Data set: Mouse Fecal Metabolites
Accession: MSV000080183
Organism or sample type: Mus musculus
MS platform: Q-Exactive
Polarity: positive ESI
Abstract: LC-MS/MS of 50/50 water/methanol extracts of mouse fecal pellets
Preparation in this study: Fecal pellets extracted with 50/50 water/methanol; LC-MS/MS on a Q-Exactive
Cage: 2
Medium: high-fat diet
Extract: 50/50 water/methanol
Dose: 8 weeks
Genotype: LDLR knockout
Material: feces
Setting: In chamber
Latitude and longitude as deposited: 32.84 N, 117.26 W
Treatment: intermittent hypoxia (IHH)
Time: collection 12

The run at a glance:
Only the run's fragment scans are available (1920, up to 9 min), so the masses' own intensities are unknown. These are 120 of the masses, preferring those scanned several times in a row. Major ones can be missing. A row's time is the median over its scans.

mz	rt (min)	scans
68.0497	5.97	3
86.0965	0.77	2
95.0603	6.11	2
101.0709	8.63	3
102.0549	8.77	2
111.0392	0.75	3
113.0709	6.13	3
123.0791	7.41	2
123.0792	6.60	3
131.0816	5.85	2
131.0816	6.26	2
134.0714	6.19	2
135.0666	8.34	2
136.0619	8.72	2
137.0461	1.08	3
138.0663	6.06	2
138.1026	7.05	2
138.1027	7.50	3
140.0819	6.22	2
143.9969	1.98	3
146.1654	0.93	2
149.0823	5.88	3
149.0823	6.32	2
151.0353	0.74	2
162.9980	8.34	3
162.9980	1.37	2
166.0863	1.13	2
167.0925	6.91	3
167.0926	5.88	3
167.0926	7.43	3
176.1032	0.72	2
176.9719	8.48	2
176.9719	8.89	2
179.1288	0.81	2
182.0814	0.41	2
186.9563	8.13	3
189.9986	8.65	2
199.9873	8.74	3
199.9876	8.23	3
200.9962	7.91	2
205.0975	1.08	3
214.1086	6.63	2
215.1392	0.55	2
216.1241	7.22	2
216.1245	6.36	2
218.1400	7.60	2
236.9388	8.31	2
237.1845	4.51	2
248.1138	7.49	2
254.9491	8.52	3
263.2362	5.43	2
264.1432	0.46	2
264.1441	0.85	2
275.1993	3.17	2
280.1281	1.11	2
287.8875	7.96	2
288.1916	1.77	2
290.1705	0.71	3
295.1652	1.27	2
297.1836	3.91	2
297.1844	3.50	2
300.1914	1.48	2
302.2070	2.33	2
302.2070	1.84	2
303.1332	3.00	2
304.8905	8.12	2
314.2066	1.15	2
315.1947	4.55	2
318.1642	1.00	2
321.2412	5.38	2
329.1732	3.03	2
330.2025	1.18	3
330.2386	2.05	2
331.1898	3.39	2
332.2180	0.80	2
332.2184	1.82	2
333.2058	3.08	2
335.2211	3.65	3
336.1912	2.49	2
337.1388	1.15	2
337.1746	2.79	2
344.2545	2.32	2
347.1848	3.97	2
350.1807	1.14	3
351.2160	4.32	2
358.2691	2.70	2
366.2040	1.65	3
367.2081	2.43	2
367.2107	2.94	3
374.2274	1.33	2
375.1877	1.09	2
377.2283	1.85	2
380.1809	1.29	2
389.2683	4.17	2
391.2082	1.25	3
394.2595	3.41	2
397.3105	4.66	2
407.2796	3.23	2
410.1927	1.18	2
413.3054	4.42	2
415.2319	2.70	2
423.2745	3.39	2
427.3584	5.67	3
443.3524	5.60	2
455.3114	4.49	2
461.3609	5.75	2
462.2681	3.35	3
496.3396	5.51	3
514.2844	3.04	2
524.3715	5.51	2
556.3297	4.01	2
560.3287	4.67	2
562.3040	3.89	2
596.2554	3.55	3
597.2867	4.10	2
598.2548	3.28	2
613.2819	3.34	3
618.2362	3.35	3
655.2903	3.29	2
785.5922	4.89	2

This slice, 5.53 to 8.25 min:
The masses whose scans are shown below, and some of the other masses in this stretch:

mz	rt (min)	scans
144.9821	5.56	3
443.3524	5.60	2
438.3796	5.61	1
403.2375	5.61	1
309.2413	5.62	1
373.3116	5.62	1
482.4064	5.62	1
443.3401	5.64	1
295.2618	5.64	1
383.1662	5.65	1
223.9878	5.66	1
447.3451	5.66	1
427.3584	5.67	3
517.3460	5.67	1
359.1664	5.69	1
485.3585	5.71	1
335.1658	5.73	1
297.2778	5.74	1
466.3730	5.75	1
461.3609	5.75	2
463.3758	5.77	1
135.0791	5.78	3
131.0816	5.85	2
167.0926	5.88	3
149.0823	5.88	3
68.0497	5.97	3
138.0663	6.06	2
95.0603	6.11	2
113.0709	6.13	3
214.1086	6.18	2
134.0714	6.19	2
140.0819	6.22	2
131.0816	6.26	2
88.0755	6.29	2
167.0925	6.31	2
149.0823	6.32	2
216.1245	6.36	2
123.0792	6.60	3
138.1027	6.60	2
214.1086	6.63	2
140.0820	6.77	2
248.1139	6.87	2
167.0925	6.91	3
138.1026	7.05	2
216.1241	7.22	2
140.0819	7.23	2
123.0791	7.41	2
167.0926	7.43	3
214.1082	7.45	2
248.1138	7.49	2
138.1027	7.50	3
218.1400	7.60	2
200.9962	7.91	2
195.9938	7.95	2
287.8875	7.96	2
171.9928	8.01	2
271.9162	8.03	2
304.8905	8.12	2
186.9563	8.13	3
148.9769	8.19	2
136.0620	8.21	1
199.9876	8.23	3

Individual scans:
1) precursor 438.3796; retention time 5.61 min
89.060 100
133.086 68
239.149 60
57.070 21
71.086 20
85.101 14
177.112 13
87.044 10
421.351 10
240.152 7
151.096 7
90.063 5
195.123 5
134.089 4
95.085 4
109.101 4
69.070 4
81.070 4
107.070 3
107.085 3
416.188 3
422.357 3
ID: C23H52NO6+; most likely C23H48O6 as [M+NH4]+. No structure assigned. Class: Organooxygen compounds.
Peak formulas, by exact mass:
  421.351: C23H49O6+ loss of NH3
  239.149: C10H23O6+
  195.123: C8H19O5+
  151.096: C6H15O4+
  109.101: C8H13+
  95.085: C7H11+
  87.044: C4H7O2+
  85.101: C6H13+
  71.086: C5H11+
  69.070: C5H9+
  57.070: C4H9+
Chance of each structure for C23H48O6 [M+NH4]+:
  2-[2-[2-[2-(2-tridecoxyethoxy)ethoxy]ethoxy]ethoxy]ethanol, CCCCCCCCCCCCCOCCOCCOCCOCCOCCO: 13%
  CCCCCCCCCCCC(C)OCCOCCOCCOCCOCCO (in silico): 8%
  CCCCCCCC(CCCCC)OCCOCCOCCOCCOCCO: 3%
  not listed: 76%

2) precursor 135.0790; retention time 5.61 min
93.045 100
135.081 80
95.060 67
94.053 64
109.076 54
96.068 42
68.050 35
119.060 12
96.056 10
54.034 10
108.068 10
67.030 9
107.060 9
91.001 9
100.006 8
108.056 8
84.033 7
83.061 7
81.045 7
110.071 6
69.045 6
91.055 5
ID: The ion is C9H11O+. A better scan would help confirm this. Much of the strong signal is not assigned to this ion.

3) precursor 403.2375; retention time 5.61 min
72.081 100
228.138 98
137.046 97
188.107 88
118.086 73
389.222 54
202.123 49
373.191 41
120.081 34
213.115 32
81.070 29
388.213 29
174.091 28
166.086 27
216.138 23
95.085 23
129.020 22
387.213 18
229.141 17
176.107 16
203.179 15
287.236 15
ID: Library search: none. Ranked ion formulas (unconfirmed): C26H31N2O2+ 0.51. The first would be C26H30N2O2 as [M+H]+. Assuming C26H31N2O2+: peaks explained: 389.222 C25H29N2O2+, 373.191 C24H25N2O2+, 228.138 C15H18NO+, 216.138 C14H18NO+, 203.179 C15H23+, 202.123 C13H16NO+, 188.107 C12H14NO+, 176.107 C11H14NO+, 174.091 C11H12NO+, 166.086 C9H12NO2+, 120.081 C8H10N+, 118.086 C5H12NO2+, 95.085 C7H11+, 81.070 C6H9+, 72.081 C4H10N+.

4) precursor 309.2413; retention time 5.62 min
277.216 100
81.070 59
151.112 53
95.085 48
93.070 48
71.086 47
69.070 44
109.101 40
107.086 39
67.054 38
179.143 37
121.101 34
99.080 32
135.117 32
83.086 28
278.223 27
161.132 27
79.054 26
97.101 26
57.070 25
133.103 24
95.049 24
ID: Likely the lipid FA 18:3;O methyl ester (C19H32O3, [M+H]+).
Peak formulas, by exact mass:
  277.216: C18H29O2+ loss of CH4O
  179.143: C12H19O+
  161.132: C12H17+
  151.112: C10H15O+
  135.117: C10H15+
  121.101: C9H13+
  109.101: C8H13+
  107.086: C8H11+
  99.080: C6H11O+
  97.101: C7H13+
  95.085: C7H11+
  95.049: C6H7O+
  93.070: C7H9+
  83.086: C6H11+
  81.070: C6H9+
  79.054: C6H7+
  71.086: C5H11+
  69.070: C5H9+
  67.054: C5H7+
  57.070: C4H9+

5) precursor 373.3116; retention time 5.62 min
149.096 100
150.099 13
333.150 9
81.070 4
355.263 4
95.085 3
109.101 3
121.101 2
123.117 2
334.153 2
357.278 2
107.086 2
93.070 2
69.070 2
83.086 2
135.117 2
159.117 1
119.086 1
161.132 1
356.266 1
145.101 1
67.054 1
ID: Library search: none. Ranked ion formulas (unconfirmed): C25H41O2+ 0.12.

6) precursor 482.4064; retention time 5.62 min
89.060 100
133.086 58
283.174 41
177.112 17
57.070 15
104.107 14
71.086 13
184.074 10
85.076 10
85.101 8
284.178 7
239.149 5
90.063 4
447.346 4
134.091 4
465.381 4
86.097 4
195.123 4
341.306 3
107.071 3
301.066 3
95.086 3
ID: C25H56NO7+; most likely C25H52O7 as [M+NH4]+. No structure assigned.
Peak formulas, by exact mass:
  283.174: C12H27O7+
  239.149: C10H23O6+
  85.101: C6H13+
  71.086: C5H11+
  57.070: C4H9+
Chance of each structure for C25H52O7 [M+NH4]+:
  CCCCCCCCCCCCCOCCOCCOCCOCCOCCOCCO: 13%
  CCCCCCCCCCCC(C)OCCOCCOCCOCCOCCOCCO (in silico): 7%
  not listed: 80%

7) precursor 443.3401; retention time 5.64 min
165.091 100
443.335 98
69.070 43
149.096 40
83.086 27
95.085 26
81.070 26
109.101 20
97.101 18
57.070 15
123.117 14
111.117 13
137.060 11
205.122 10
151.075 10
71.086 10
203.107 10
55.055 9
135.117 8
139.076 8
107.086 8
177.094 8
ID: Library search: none. Ranked ion formulas (unconfirmed): C25H47O6+ 0.15. By mass alone: 135.117 C10H15+, 123.117 C9H15+, 111.117 C8H15+, 109.101 C8H13+, 107.086 C8H11+, 97.101 C7H13+, 95.085 C7H11+, 83.086 C6H11+, 81.070 C6H9+, 71.086 C5H11+, 69.070 C5H9+, 57.070 C4H9+, 55.055 C4H7+.

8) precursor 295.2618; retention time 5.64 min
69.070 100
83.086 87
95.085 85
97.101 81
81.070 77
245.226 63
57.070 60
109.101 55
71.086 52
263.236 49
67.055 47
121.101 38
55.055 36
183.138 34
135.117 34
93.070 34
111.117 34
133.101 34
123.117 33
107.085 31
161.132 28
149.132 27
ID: Tentatively the lipid FA 18:1;O methyl ester (C19H36O3, [M+H-H2O]+).
Peak formulas, by exact mass:
  263.236: C18H31O+ loss of CH4O
  245.226: C18H29+
  183.138: C11H19O2+
  161.132: C12H17+
  149.132: C11H17+
  135.117: C10H15+
  133.101: C10H13+
  123.117: C9H15+
  121.101: C9H13+
  111.117: C8H15+
  109.101: C8H13+
  107.085: C8H11+
  97.101: C7H13+
  95.085: C7H11+
  93.070: C7H9+
  83.086: C6H11+
  81.070: C6H9+
  71.086: C5H11+
  69.070: C5H9+
  67.055: C5H7+
  57.070: C4H9+
  55.055: C4H7+

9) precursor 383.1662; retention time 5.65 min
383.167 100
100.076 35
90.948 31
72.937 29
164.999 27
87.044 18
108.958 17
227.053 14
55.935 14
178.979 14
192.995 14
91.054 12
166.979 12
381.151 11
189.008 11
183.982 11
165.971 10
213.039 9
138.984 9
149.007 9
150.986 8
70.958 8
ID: Reads as iron adduct ion (FeC14H35N2O4S+).

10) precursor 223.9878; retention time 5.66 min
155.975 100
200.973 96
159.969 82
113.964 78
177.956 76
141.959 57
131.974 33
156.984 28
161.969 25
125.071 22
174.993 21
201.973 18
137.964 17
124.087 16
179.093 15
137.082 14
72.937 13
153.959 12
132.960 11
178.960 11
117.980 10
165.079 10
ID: Likely inorganic or metal-containing ion.

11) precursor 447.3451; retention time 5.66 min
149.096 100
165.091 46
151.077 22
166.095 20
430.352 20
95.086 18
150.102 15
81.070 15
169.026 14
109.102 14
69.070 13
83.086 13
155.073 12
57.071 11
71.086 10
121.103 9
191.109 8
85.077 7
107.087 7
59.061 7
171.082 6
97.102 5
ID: Best ion formula, uncertain: C28H47O4+. A better scan would help confirm this.
Peak formulas, by exact mass:
  171.082: C12H11O+
  165.091: C10H13O2+
  149.096: C10H13O+
  109.102: C8H13+
  107.087: C8H11+
  97.102: C7H13+
  95.086: C7H11+
  83.086: C6H11+
  81.070: C6H9+
  71.086: C5H11+
  69.070: C5H9+
  57.071: C4H9+

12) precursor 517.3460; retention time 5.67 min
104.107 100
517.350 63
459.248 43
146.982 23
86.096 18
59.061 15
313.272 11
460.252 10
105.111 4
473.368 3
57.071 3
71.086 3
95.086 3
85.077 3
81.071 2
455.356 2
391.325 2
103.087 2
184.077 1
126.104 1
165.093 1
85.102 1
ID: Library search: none. Formula: undetermined. By mass alone: 104.107 C5H14NO+, 86.096 C5H12N+, 59.061 C2H7N2+. Possible markers: 104.107 (choline), 86.096 (leucine or isoleucine immonium).

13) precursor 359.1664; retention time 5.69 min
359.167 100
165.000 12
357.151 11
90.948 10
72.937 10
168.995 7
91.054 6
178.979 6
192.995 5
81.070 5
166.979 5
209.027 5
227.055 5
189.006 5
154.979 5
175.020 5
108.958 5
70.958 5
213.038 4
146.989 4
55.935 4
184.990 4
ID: Reads as iron adduct ion (FeC17H34NOCl+). A better scan would help confirm this.

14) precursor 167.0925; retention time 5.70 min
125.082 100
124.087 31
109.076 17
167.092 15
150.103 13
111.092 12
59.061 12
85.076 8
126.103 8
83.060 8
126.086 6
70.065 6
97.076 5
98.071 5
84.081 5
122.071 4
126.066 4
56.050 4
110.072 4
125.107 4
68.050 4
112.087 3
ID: C7H11N4O+; most likely C7H10N4O as [M+H]+. No structure assigned. Class: Organonitrogen compounds.
Peak formulas, by exact mass:
  167.092: C7H11N4O+ (precursor)
  126.066: C5H8N3O+ loss of C2H3N
  125.082: C5H9N4+ loss of C2H2O
  124.087: C6H10N3+ loss of HNCO
  122.071: C6H8N3+ loss of CH3NO
  111.092: C6H11N2+ loss of CN2O
  110.072: C5H8N3+ loss of C2H3NO
  109.076: C6H9N2+ loss of CH2N2O
  98.071: C4H8N3+ loss of C3H3NO
  97.076: C5H9N2+ loss of C2H2N2O
  85.076: C4H9N2+ loss of C3H2N2O
  84.081: C5H10N+ loss of C2HN3O
  83.060: C4H7N2+ loss of C3H4N2O
  70.065: C4H8N+ loss of C3H3N3O
  59.061: C2H7N2+
  56.050: C3H6N+
Chance of each structure for C7H10N4O [M+H]+:
  CC(=O)Nc1nc(C)nc(C)n1 (in silico): 9%
  CC(=O)Nc1nnc(C)c(C)n1 (in silico): 5%
  N-(4-amino-2-methylpyrimidin-5-yl)acetamide, CC(=O)Nc1cnc(C)nc1N: 4%
  not listed: 82%

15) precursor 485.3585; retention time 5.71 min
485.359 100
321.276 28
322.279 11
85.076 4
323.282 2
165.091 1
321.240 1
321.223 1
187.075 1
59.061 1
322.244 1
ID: [M+Na]+ of C29H50O4; a weak lead is Cc1c(C)c2c(c(C)c1O)CCC(C)(CCCC(C)CCCC(C)(O)CCCC(C)(C)O)O2 or something close to it. Class: Prenol lipids. This ion alone may not settle the call.
Peak formulas, by exact mass:
  485.359: C29H50NaO4+ (precursor)
  321.276: C19H38NaO2+
  165.091: C10H13O2+

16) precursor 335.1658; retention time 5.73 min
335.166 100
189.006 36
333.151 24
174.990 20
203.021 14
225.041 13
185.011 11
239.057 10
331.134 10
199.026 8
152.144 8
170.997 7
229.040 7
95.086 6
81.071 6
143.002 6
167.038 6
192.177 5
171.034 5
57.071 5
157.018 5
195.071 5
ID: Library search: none. Formula: undetermined. By mass alone: 152.144 C10H18N+, 95.086 C7H11+, 81.071 C6H9+, 57.071 C4H9+.

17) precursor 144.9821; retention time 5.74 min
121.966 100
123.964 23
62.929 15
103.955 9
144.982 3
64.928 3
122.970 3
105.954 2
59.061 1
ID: Likely inorganic or metal-containing ion.

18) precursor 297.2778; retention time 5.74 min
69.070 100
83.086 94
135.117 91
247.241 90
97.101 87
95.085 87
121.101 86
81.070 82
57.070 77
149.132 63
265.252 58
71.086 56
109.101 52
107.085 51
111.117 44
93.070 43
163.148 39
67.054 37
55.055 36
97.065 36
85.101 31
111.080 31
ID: Tentatively the lipid FA 18:1 methyl ester (C19H36O2, [M+H]+).
Peak formulas, by exact mass:
  265.252: C18H33O+ loss of CH4O
  247.241: C18H31+
  163.148: C12H19+
  149.132: C11H17+
  135.117: C10H15+
  121.101: C9H13+
  111.117: C8H15+
  111.080: C7H11O+
  109.101: C8H13+
  107.085: C8H11+
  97.101: C7H13+
  97.065: C6H9O+
  95.085: C7H11+
  93.070: C7H9+
  85.101: C6H13+
  83.086: C6H11+
  81.070: C6H9+
  71.086: C5H11+
  69.070: C5H9+
  67.054: C5H7+
  57.070: C4H9+
  55.055: C4H7+

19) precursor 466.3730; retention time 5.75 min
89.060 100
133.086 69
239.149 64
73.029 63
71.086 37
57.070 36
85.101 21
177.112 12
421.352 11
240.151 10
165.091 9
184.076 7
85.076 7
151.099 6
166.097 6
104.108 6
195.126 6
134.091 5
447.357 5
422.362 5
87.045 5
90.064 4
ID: C24H52NO7+; most likely C24H48O7 as [M+NH4]+. No structure assigned. Class: Carboxylic acids and derivatives. A better scan would help confirm this.
Peak formulas, by exact mass:
  421.352: C23H49O6+ loss of CH3NO
  239.149: C10H23O6+
  165.091: C10H13O2+
  87.045: C4H7O2+
  85.101: C6H13+
  73.029: C3H5O2+
  71.086: C5H11+
  57.070: C4H9+
Chance of each structure for C24H48O7 [M+NH4]+:
  CCCCCCCCCCCCCC(=O)OCCOCCOCCOCCOCCO: 6%
  CCCCCCCCCCCCCOCCOCCOCCOCCOCCOC=O (in silico): 5%
  CCCCCCCCCCCCOCCOCCOCCOCCOCCOC(C)=O: 3%
  not listed: 86%

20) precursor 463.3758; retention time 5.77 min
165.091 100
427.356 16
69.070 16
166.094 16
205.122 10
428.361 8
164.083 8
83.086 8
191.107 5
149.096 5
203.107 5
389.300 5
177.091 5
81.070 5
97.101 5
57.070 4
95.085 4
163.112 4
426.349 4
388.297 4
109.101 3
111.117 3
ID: Appears at about the same time as scan 15, and together they fit one molecule, C29H50O4, as [M+Na]+ there and [M+H]+ here. [M+H]+ of C29H50O4; a weak lead is Cc1c(C)c2c(c(C)c1O)CCC(C)(CCCC(C)CCCC(C)(O)CCCC(C)(C)O)O2 or something close to it. Class: Prenol lipids.
Peak formulas, by exact mass:
  427.356: C29H47O2+ loss of 2 H2O
  205.122: C13H17O2+
  203.107: C13H15O2+
  191.107: C12H15O2+
  177.091: C11H13O2+
  165.091: C10H13O2+
  163.112: C11H15O+
  149.096: C10H13O+
  97.101: C7H13+
  95.085: C7H11+
  83.086: C6H11+
  81.070: C6H9+
  69.070: C5H9+
  57.070: C4H9+
Chance of each structure for C29H50O4 [M+H]+:
  Cc1c(C)c2c(c(C)c1O)CCC(C)(CCCC(C)CCCC(C)(O)CCCC(C)(C)O)O2: 15%
  Cc1c(C)c2c(c(C)c1O)CCC(C)(CCCC(C)CC(O)CC(C)CCCC(C)(C)O)O2: 5%
  not listed: 80%

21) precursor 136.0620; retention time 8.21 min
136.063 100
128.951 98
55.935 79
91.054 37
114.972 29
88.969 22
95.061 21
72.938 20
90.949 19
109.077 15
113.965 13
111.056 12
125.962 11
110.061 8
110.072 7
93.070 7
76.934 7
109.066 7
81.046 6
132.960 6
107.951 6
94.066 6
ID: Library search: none. Formula: undetermined. By mass alone: 95.061 C5H7N2+, 94.066 C6H8N+, 81.046 C4H5N2+.

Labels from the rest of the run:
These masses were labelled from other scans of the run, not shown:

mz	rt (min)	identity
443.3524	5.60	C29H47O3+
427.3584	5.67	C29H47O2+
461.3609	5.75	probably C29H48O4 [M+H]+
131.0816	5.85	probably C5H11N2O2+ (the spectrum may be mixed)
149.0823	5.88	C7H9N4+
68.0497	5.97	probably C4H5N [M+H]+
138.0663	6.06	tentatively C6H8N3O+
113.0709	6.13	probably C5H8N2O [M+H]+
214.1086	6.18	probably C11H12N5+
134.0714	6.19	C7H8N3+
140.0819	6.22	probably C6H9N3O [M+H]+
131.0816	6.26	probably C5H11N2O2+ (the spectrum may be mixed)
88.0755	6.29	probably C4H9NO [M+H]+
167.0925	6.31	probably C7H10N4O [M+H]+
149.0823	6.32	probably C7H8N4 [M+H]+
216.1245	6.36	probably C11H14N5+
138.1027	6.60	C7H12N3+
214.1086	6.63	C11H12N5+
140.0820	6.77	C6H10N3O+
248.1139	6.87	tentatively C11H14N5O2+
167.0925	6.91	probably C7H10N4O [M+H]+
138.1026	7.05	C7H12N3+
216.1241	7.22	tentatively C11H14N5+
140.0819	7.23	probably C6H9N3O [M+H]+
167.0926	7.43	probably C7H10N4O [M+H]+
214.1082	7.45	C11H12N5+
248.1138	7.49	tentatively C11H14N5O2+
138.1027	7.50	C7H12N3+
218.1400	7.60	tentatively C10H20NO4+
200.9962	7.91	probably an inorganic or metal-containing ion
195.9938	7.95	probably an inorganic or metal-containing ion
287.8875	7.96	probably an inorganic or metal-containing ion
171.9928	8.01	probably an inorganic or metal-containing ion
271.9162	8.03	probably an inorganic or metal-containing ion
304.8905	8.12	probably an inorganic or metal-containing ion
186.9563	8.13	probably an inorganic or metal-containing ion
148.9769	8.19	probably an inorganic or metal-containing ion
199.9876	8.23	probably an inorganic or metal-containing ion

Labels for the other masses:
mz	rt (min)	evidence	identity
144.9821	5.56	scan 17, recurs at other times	probably an inorganic or metal-containing ion (perhaps background, or a peak's tail)
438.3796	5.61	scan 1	probably C23H48O6 [M+NH4]+
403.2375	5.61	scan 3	no label
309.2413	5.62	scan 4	likely FA 18:3;O methyl ester, C19H32O3 [M+H]+
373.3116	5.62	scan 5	no label
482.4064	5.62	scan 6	probably C25H52O7 [M+NH4]+
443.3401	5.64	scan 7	no label
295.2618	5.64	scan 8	tentatively FA 18:1;O methyl ester, C19H36O3 [M+H-H2O]+
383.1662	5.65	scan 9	probably an iron adduct ion
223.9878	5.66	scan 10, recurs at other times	probably an inorganic or metal-containing ion (perhaps background, or a peak's tail)
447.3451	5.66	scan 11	tentatively C28H47O4+
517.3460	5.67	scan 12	no label
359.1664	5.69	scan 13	probably an iron adduct ion
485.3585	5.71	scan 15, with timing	probably [M+Na]+ of the molecule that gives 463.3758 (C29H50O4)
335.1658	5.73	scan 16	no label
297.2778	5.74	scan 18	tentatively FA 18:1 methyl ester, C19H36O2 [M+H]+
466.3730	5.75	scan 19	probably C24H48O7 [M+NH4]+
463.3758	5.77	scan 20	tentatively Cc1c(C)c2c(c(C)c1O)CCC(C)(CCCC(C)CCCC(C)(O)CCCC(C)(C)O)O2 or an isomer, C29H50O4 [M+H]+
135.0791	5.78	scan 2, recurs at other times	probably C9H11O+ (the spectrum may be mixed) (perhaps background, or a peak's tail)
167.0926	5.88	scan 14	probably C7H10N4O [M+H]+
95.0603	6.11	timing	probably [M+H-H2O]+ of the molecule that gives 113.0709 (C5H8N2O)
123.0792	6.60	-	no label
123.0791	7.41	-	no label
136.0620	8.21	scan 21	no label

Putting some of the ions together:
- At 5.77 min, 2 masses probably come from one molecule, tentatively Cc1c(C)c2c(c(C)c1O)CCC(C)(CCCC(C)CCCC(C)(O)CCCC(C)(C)O)O2 or an isomer (C29H50O4): 463.3758 [M+H]+ and 485.3585 [M+Na]+.
- At 6.13 min, 2 masses probably come from one molecule, C5H8N2O: 113.0709 [M+H]+ and 95.0603 [M+H-H2O]+.